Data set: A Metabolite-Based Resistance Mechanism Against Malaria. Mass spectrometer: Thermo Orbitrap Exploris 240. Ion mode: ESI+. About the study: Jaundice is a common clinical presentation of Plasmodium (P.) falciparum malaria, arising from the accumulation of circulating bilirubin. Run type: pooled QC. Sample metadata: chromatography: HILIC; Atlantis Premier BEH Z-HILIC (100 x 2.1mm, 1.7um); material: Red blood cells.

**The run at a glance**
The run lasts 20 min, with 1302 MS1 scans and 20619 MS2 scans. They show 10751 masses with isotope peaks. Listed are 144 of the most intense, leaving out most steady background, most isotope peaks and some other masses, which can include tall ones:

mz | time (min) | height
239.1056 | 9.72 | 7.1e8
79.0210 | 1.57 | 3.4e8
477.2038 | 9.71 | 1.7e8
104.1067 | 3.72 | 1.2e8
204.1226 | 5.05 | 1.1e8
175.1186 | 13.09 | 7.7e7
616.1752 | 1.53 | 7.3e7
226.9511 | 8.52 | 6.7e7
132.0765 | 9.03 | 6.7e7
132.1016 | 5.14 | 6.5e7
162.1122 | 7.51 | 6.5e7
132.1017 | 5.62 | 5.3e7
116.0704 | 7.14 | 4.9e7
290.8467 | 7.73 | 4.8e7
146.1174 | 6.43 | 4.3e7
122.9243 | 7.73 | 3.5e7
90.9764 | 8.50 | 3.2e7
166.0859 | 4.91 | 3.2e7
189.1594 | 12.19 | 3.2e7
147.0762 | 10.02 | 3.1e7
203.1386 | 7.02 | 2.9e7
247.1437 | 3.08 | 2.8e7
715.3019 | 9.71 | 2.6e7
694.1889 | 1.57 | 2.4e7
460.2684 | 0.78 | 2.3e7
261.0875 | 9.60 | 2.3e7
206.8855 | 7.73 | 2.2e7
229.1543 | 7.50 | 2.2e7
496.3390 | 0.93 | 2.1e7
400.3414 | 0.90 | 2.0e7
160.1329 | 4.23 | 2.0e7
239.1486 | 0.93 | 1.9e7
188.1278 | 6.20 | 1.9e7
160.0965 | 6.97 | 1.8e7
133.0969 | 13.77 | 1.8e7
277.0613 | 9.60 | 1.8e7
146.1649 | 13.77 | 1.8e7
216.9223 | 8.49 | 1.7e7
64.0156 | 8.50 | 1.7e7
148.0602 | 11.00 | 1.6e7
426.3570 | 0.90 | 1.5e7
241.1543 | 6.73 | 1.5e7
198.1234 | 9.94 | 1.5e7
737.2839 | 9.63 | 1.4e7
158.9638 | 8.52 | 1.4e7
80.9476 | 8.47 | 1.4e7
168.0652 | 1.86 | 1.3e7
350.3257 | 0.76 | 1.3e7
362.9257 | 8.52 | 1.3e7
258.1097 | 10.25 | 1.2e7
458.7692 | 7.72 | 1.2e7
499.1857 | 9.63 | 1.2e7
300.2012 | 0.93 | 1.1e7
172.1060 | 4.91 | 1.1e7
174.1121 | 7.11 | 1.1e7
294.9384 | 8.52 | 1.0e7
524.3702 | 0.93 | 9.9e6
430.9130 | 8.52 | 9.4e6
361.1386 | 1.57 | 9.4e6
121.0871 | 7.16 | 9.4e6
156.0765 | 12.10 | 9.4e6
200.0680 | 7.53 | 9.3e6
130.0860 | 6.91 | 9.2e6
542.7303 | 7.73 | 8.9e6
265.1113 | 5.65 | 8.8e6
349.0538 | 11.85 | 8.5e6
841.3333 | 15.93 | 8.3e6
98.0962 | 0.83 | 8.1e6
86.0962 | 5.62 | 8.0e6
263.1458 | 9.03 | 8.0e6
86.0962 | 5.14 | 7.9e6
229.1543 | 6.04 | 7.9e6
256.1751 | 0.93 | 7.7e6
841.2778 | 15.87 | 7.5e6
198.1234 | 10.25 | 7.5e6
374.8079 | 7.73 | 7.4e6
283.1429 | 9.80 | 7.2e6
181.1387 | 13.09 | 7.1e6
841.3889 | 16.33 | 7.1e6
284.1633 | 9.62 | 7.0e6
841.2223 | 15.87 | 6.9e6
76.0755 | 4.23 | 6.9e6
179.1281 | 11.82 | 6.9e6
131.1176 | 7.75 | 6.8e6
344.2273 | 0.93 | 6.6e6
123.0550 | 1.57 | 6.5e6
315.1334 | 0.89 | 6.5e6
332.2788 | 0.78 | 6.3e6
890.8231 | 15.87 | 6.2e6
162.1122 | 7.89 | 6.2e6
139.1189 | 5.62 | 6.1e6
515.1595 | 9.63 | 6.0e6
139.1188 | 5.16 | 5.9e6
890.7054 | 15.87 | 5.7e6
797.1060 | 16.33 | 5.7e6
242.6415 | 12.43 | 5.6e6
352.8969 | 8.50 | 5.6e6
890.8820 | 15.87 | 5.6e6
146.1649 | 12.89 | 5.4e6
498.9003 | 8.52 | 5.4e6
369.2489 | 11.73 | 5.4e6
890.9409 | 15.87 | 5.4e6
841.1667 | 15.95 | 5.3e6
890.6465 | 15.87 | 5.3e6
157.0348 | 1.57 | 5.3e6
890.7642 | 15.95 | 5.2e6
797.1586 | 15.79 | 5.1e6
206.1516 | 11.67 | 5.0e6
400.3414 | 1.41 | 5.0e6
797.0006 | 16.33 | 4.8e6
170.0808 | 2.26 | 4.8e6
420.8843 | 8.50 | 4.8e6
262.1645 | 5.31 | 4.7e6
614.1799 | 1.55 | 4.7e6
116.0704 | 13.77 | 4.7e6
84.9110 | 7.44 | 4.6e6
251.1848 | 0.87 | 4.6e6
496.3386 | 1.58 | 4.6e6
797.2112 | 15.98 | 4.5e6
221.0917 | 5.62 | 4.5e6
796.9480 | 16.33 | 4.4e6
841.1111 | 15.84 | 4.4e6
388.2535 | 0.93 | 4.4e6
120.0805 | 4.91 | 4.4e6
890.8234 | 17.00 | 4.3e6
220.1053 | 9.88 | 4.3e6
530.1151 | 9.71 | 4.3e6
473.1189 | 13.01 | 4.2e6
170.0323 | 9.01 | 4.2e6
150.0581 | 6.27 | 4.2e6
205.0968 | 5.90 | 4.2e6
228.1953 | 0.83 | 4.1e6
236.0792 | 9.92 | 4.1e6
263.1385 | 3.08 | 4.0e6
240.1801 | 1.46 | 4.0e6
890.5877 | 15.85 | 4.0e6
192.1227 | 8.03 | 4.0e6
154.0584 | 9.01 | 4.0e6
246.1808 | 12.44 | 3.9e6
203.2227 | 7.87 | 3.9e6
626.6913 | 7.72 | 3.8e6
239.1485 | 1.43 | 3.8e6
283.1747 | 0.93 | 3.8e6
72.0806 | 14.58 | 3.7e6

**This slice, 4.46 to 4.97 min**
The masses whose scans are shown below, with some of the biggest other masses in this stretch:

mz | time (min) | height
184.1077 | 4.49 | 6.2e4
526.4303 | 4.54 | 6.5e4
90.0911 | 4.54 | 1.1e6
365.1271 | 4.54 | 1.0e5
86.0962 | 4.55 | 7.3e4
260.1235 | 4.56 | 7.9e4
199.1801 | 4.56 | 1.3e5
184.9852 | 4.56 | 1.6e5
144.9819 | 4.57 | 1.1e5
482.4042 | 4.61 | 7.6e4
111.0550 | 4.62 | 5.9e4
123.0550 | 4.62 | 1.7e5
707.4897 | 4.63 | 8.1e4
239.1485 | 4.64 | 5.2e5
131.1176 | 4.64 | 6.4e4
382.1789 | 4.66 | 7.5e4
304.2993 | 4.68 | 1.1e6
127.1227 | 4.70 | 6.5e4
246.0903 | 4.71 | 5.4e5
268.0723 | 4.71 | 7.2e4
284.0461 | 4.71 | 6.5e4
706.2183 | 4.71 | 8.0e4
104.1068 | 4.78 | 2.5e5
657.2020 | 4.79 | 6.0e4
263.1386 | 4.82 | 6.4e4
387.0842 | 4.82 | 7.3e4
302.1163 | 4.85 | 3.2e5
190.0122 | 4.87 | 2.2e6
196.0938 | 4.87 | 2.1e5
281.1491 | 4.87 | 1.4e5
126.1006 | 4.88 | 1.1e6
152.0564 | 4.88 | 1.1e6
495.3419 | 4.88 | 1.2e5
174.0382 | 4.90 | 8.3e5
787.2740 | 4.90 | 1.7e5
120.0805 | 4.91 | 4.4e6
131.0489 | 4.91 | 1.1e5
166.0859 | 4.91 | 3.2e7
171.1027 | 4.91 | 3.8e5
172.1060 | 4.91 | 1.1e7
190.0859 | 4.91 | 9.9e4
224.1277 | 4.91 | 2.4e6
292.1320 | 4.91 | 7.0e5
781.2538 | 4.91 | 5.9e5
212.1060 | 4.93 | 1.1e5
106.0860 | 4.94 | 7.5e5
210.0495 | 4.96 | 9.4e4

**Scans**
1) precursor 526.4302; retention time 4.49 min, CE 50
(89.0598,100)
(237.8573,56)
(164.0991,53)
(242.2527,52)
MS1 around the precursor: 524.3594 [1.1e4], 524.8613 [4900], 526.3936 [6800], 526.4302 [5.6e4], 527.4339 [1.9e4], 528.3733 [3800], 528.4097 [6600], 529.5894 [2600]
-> Ion formula probably C27H60NO8+. This scan alone may not settle the call. Some main peaks are unassigned, so the spectrum may be mixed.

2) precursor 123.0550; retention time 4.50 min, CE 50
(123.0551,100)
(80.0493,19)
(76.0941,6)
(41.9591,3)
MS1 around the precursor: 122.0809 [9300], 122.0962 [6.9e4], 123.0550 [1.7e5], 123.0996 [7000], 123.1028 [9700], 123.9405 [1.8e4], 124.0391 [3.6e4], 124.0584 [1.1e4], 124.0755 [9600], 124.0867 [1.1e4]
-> Likely formula C6H6N2O ([M+H]+, ion C6H7N2O+).
Annotated peaks: 80.0493 = C5H6N+ | 123.0551 = C6H7N2O+ precursor
Structure candidates for C6H6N2O [M+H]+, most likely first: Nicotinamide, NC(=O)c1cccnc1 (43%) | Isonicotinamide, NC(=O)c1ccncc1 (11%) | 4H-pyrrolo[1,2-e][1,2,5]oxadiazine, C1=NOc2cccn2C1 (5%) | something else (41%)

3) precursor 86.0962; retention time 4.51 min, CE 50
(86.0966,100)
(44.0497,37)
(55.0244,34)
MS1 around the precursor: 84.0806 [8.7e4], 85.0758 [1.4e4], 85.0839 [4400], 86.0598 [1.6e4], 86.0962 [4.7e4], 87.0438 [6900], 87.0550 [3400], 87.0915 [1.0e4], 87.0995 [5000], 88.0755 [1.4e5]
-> Likely formula C5H11N ([M+H]+, ion C5H12N+). This scan alone may not settle the call.
Annotated peaks: 44.0497 = C2H6N+ | 86.0966 = C5H12N+ precursor
Structure candidates, most likely first: Piperidine, C1CCNCC1 as [M+H]+ (28%) | 4-aminopentan-2-ol, CC(N)CC(C)O as [M+H-H2O]+ (5%) | 3-methylbutan-1-imine, CC(C)CC=N as [M+H]+ (3%) | something else (64%)

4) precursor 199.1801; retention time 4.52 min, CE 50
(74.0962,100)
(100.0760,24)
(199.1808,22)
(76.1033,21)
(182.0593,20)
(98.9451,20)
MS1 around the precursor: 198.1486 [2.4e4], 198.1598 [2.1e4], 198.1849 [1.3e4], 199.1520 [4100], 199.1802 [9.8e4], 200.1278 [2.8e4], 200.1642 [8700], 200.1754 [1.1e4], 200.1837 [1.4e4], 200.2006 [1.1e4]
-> Likely formula C11H22N2O ([M+H]+, ion C11H23N2O+).
Annotated peaks: 74.0962 = C4H12N+ | 100.0760 = C5H10NO+ | 199.1808 = C11H23N2O+ precursor
Structure candidates for C11H22N2O [M+H]+, most likely first: 3-cyclohexyl-1,1-diethylurea, CCN(CC)C(=O)NC1CCCCC1 (37%) | something else (63%)

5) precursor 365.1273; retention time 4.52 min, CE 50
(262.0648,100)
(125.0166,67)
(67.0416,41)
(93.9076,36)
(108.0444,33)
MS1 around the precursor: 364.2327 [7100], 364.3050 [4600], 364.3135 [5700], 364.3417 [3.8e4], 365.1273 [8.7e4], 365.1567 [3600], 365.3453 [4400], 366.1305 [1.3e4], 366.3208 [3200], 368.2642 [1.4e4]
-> Likely formula C16H20N4O4S ([M+H]+, ion C16H21N4O4S+). This scan alone may not settle the call.
Annotated peaks: 108.0444 = C6H6NO+ | 125.0166 = C5H5N2S+ | 262.0648 = C12H12N3O2S+
Structure candidates for C16H20N4O4S [M+H]+, most likely first: Hydroxytorasemide, CC(C)NC(=O)NS(=O)(=O)c1cnccc1Nc1cccc(CO)c1 (22%) | 4'-hydroxy torasemide, Cc1cc(Nc2ccncc2S(=O)(=O)NC(=O)NC(C)C)ccc1O (15%) | something else (63%)

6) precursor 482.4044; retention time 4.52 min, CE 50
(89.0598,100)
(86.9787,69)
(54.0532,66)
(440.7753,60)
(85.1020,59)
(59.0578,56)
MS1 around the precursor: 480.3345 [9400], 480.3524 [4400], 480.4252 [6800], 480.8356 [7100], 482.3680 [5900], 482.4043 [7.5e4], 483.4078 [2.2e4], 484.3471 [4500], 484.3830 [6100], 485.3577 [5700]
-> Ion formula probably C25H56NO7+. This scan alone may not settle the call. Some main peaks are unassigned, so the spectrum may be mixed.

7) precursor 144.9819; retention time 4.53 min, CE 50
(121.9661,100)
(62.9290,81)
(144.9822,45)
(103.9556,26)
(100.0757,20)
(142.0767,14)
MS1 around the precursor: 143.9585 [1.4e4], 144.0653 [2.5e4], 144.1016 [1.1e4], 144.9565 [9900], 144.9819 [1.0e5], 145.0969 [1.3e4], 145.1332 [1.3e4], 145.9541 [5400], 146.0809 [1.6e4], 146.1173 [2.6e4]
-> Reads as inorganic or metal-containing ion.

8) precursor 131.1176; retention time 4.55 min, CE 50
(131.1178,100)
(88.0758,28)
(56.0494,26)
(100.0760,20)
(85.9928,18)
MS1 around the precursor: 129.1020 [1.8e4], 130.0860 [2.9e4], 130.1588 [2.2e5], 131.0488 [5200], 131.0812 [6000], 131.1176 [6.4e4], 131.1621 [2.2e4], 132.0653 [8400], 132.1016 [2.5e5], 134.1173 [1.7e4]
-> Likely formula C6H14N2O ([M+H]+, ion C6H15N2O+).
Annotated peaks: 56.0494 = C3H6N+ | 88.0758 = C4H10NO+ | 100.0760 = C5H10NO+ | 131.1178 = C6H15N2O+ precursor

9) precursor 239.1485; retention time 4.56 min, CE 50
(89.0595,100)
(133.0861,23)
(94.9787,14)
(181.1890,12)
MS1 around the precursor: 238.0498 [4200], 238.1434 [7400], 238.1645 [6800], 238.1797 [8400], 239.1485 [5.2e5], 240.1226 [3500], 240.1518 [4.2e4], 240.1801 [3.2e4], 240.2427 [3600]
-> [M+H]+ of C10H22O6; best candidate, uncertain: pentaethylene glycol, OCCOCCOCCOCCOCCO.
Annotated peaks: 89.0595 = C4H9O2+ | 133.0861 = C6H13O3+
Structure candidates for C10H22O6 [M+H]+, most likely first: pentaethylene glycol, OCCOCCOCCOCCOCCO (52%) | something else (48%)

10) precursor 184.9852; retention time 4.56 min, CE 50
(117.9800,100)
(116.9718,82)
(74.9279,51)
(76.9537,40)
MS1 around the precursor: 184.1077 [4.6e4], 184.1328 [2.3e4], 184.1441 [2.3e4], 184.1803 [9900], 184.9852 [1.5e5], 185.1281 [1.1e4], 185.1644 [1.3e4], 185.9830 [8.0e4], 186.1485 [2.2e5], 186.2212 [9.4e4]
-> Reads as inorganic or metal-containing ion.

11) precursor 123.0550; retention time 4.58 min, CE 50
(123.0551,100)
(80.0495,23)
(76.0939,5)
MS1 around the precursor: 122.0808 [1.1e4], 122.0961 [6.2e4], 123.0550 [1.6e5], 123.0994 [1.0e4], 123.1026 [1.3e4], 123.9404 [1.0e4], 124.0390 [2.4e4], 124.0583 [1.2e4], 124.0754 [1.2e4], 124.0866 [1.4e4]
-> Likely formula C6H6N2O ([M+H]+, ion C6H7N2O+). This scan alone may not settle the call.
Annotated peaks: 80.0495 = C5H6N+ | 123.0551 = C6H7N2O+ precursor
Structure candidates for C6H6N2O [M+H]+, most likely first: Nicotinamide, NC(=O)c1cccnc1 (44%) | Isonicotinamide, NC(=O)c1ccncc1 (14%) | CC1=NNC(=O)C12C=C2 (in silico) (3%) | something else (39%)

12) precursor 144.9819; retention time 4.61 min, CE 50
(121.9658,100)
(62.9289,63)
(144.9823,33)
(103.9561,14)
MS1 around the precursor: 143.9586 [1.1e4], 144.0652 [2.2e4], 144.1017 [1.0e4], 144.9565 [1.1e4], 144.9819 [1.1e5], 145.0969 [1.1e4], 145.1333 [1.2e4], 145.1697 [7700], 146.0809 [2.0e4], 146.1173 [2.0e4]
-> Reads as inorganic or metal-containing ion. This scan alone may not settle the call.

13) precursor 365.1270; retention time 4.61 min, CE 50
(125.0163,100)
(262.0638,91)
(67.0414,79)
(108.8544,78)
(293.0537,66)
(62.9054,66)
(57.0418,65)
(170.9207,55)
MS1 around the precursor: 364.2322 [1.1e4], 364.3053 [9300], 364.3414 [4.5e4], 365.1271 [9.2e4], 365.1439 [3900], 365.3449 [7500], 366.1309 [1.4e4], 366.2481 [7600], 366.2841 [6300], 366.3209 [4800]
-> The ion is C16H21N4O4S+. This scan alone may not settle the call. Some main peaks are unassigned, so the spectrum may be mixed.

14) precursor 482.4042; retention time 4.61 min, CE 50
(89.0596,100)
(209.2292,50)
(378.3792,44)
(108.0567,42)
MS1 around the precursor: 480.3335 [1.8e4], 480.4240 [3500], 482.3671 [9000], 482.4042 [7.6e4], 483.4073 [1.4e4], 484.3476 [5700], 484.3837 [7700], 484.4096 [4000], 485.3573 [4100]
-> Likely formula C25H52O7 ([M+NH4]+, ion C25H56NO7+). This scan alone may not settle the call.
Annotated peaks: 108.0567 = C7H8O+•
Structure candidates for C25H52O7 [M+NH4]+, most likely first: CCCCCCCCCCCCCOCCOCCOCCOCCOCCOCCO (46%) | CC(C)CCCCCCCCCCOCCOCCOCCOCCOCCOCCO (3%) | something else (51%)

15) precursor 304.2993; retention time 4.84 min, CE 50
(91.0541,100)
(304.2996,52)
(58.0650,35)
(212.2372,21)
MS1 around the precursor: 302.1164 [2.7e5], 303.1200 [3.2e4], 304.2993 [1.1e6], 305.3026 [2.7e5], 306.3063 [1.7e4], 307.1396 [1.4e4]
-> [M]+ of C21H38N: Benzododecinium, CCCCCCCCCCCC[N+](C)(C)Cc1ccccc1, or an isomer much like it.
Annotated peaks: 58.0650 = C3H8N+ | 91.0541 = C7H7+ | 212.2372 = C14H30N+ | 304.2996 = C21H38N+ precursor

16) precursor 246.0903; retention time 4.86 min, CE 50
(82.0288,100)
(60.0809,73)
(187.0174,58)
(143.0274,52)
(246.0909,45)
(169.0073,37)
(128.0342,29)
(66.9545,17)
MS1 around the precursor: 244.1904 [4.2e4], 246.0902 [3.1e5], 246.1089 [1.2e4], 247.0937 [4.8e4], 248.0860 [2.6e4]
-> The ion is C9H16N3O3S+. Class: Carboxylic acids and derivatives.
Annotated peaks: 60.0809 = C3H10N+ | 82.0288 = C4H4NO+ | 128.0342 = C5H6NO3+ | 143.0274 = C5H7N2OS+ | 169.0073 = C6H5N2O2S+ | 187.0174 = C6H7N2O3S+ | 246.0909 = C9H16N3O3S+ precursor
Structure candidates for C9H15N3O3S [M+H]+, most likely first: C[N+](C)(C)C(CC1NC(=S)NC1=O)C(=O)[O-] (in silico) (8%) | C[N+](C)(C)C(C(=O)[O-])C(O)c1c[nH]c(=S)[nH]1 (6%) | something else (86%)

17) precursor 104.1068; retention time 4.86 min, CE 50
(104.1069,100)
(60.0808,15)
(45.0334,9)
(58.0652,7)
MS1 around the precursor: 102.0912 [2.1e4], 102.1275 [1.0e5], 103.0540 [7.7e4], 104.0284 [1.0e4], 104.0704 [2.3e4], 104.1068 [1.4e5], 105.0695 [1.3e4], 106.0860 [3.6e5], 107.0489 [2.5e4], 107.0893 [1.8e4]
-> C5H14NO, seen as [M]+; assigned to Choline, C[N+](C)(C)CCO.
Annotated peaks: 45.0334 = C2H5O+ | 58.0652 = C3H8N+ dimethyliminium | 60.0808 = C3H10N+ protonated trimethylamine | 104.1069 = C5H14NO+ precursor
Structure candidates for C5H14NO [M]+, most likely first: Choline, C[N+](C)(C)CCO (95%) | something else (5%)

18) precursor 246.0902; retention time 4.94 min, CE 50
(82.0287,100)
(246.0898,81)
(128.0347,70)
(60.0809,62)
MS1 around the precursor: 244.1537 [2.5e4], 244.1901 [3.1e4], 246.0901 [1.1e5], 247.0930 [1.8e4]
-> The ion is C9H16N3O3S+. Class: Carboxylic acids and derivatives. This scan alone may not settle the call.
Annotated peaks: 60.0809 = C3H10N+ | 82.0287 = C4H4NO+ | 128.0347 = C5H6NO3+ | 246.0898 = C9H16N3O3S+ precursor
Structure candidates for C9H15N3O3S [M+H]+, most likely first: C[N+](C)(C)C(CC1NC(=S)NC1=O)C(=O)[O-] (in silico) (7%) | C[N+](C)(C)C(C(=O)[O-])C(O)c1c[nH]c(=S)[nH]1 (5%) | something else (88%)

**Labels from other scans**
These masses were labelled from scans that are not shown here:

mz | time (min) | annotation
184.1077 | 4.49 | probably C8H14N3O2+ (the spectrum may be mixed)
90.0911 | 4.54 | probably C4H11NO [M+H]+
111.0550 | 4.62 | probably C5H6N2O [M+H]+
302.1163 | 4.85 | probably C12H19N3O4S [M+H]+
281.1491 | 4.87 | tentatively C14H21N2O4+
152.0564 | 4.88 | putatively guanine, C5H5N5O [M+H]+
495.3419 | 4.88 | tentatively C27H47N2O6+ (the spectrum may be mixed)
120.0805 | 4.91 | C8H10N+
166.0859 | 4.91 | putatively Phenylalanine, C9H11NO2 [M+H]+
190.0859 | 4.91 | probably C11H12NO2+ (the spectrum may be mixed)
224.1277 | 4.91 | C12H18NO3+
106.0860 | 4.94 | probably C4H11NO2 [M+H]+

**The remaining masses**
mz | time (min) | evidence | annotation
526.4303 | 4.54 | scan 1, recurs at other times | tentatively C27H60NO8+ (the spectrum may be mixed) (perhaps background, or a peak's tail)
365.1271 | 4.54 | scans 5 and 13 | probably C16H20N4O4S [M+H]+
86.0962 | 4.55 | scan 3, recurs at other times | probably C5H11N [M+H]+ (perhaps background, or a peak's tail)
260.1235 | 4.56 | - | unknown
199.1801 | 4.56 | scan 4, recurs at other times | probably C11H22N2O [M+H]+ (perhaps background, or a peak's tail)
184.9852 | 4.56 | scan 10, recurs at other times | probably an inorganic or metal-containing ion (perhaps background, or a peak's tail)
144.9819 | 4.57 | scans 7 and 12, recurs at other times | probably an inorganic or metal-containing ion (perhaps background, or a peak's tail)
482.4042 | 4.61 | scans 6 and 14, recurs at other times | probably C25H52O7 [M+NH4]+ (perhaps background, or a peak's tail)
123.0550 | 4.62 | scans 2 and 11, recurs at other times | probably C6H6N2O [M+H]+ (perhaps background, or a peak's tail)
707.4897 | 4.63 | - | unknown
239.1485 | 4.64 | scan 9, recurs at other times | tentatively pentaethylene glycol, C10H22O6 [M+H]+, usually a lab contaminant (perhaps background, or a peak's tail)
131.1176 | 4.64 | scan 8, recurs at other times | probably C6H14N2O [M+H]+ (perhaps background, or a peak's tail)
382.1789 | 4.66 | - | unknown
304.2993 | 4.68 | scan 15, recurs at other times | Benzododecinium or an isomer, C21H38N [M]+, usually a lab contaminant (perhaps background, or a peak's tail)
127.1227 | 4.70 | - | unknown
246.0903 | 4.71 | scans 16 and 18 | C9H16N3O3S+, which with 268.0723 and 284.0461 fits [M+H]+ of C9H15N3O3S
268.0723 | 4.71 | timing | probably [M+Na]+ of the molecule that gives 246.0903 (C9H15N3O3S)
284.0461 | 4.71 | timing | probably [M+K]+ of the molecule that gives 246.0903 (C9H15N3O3S)
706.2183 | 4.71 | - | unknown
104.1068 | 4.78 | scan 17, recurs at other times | Choline, C5H14NO [M]+ (perhaps background, or a peak's tail)
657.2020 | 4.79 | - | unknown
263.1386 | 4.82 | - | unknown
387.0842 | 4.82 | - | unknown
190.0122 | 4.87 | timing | probably [M+K]+ of the molecule that gives 152.0564 (putatively guanine)
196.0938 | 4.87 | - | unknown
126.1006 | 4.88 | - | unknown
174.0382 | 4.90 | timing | probably [M+Na]+ of the molecule that gives 152.0564 (putatively guanine)
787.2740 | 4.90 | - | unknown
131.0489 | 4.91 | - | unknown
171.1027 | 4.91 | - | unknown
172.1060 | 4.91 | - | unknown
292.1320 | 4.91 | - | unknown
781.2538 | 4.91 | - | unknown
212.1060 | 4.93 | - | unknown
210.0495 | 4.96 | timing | probably [M+2Na-H]+ of the molecule that gives 166.0859 (putatively Phenylalanine)

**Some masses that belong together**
- At 4.71 min, 3 masses probably come from one molecule, C9H15N3O3S: 246.0903 [M+H]+, 268.0723 [M+Na]+ and 284.0461 [M+K]+.
- At 4.88 min, 3 masses probably come from one molecule, putatively guanine (C5H5N5O): 152.0564 [M+H]+, 174.0382 [M+Na]+ and 190.0122 [M+K]+.
- At 4.91 min, 2 masses probably come from one molecule, putatively Phenylalanine (C9H11NO2): 166.0859 [M+H]+ and 210.0495 [M+2Na-H]+.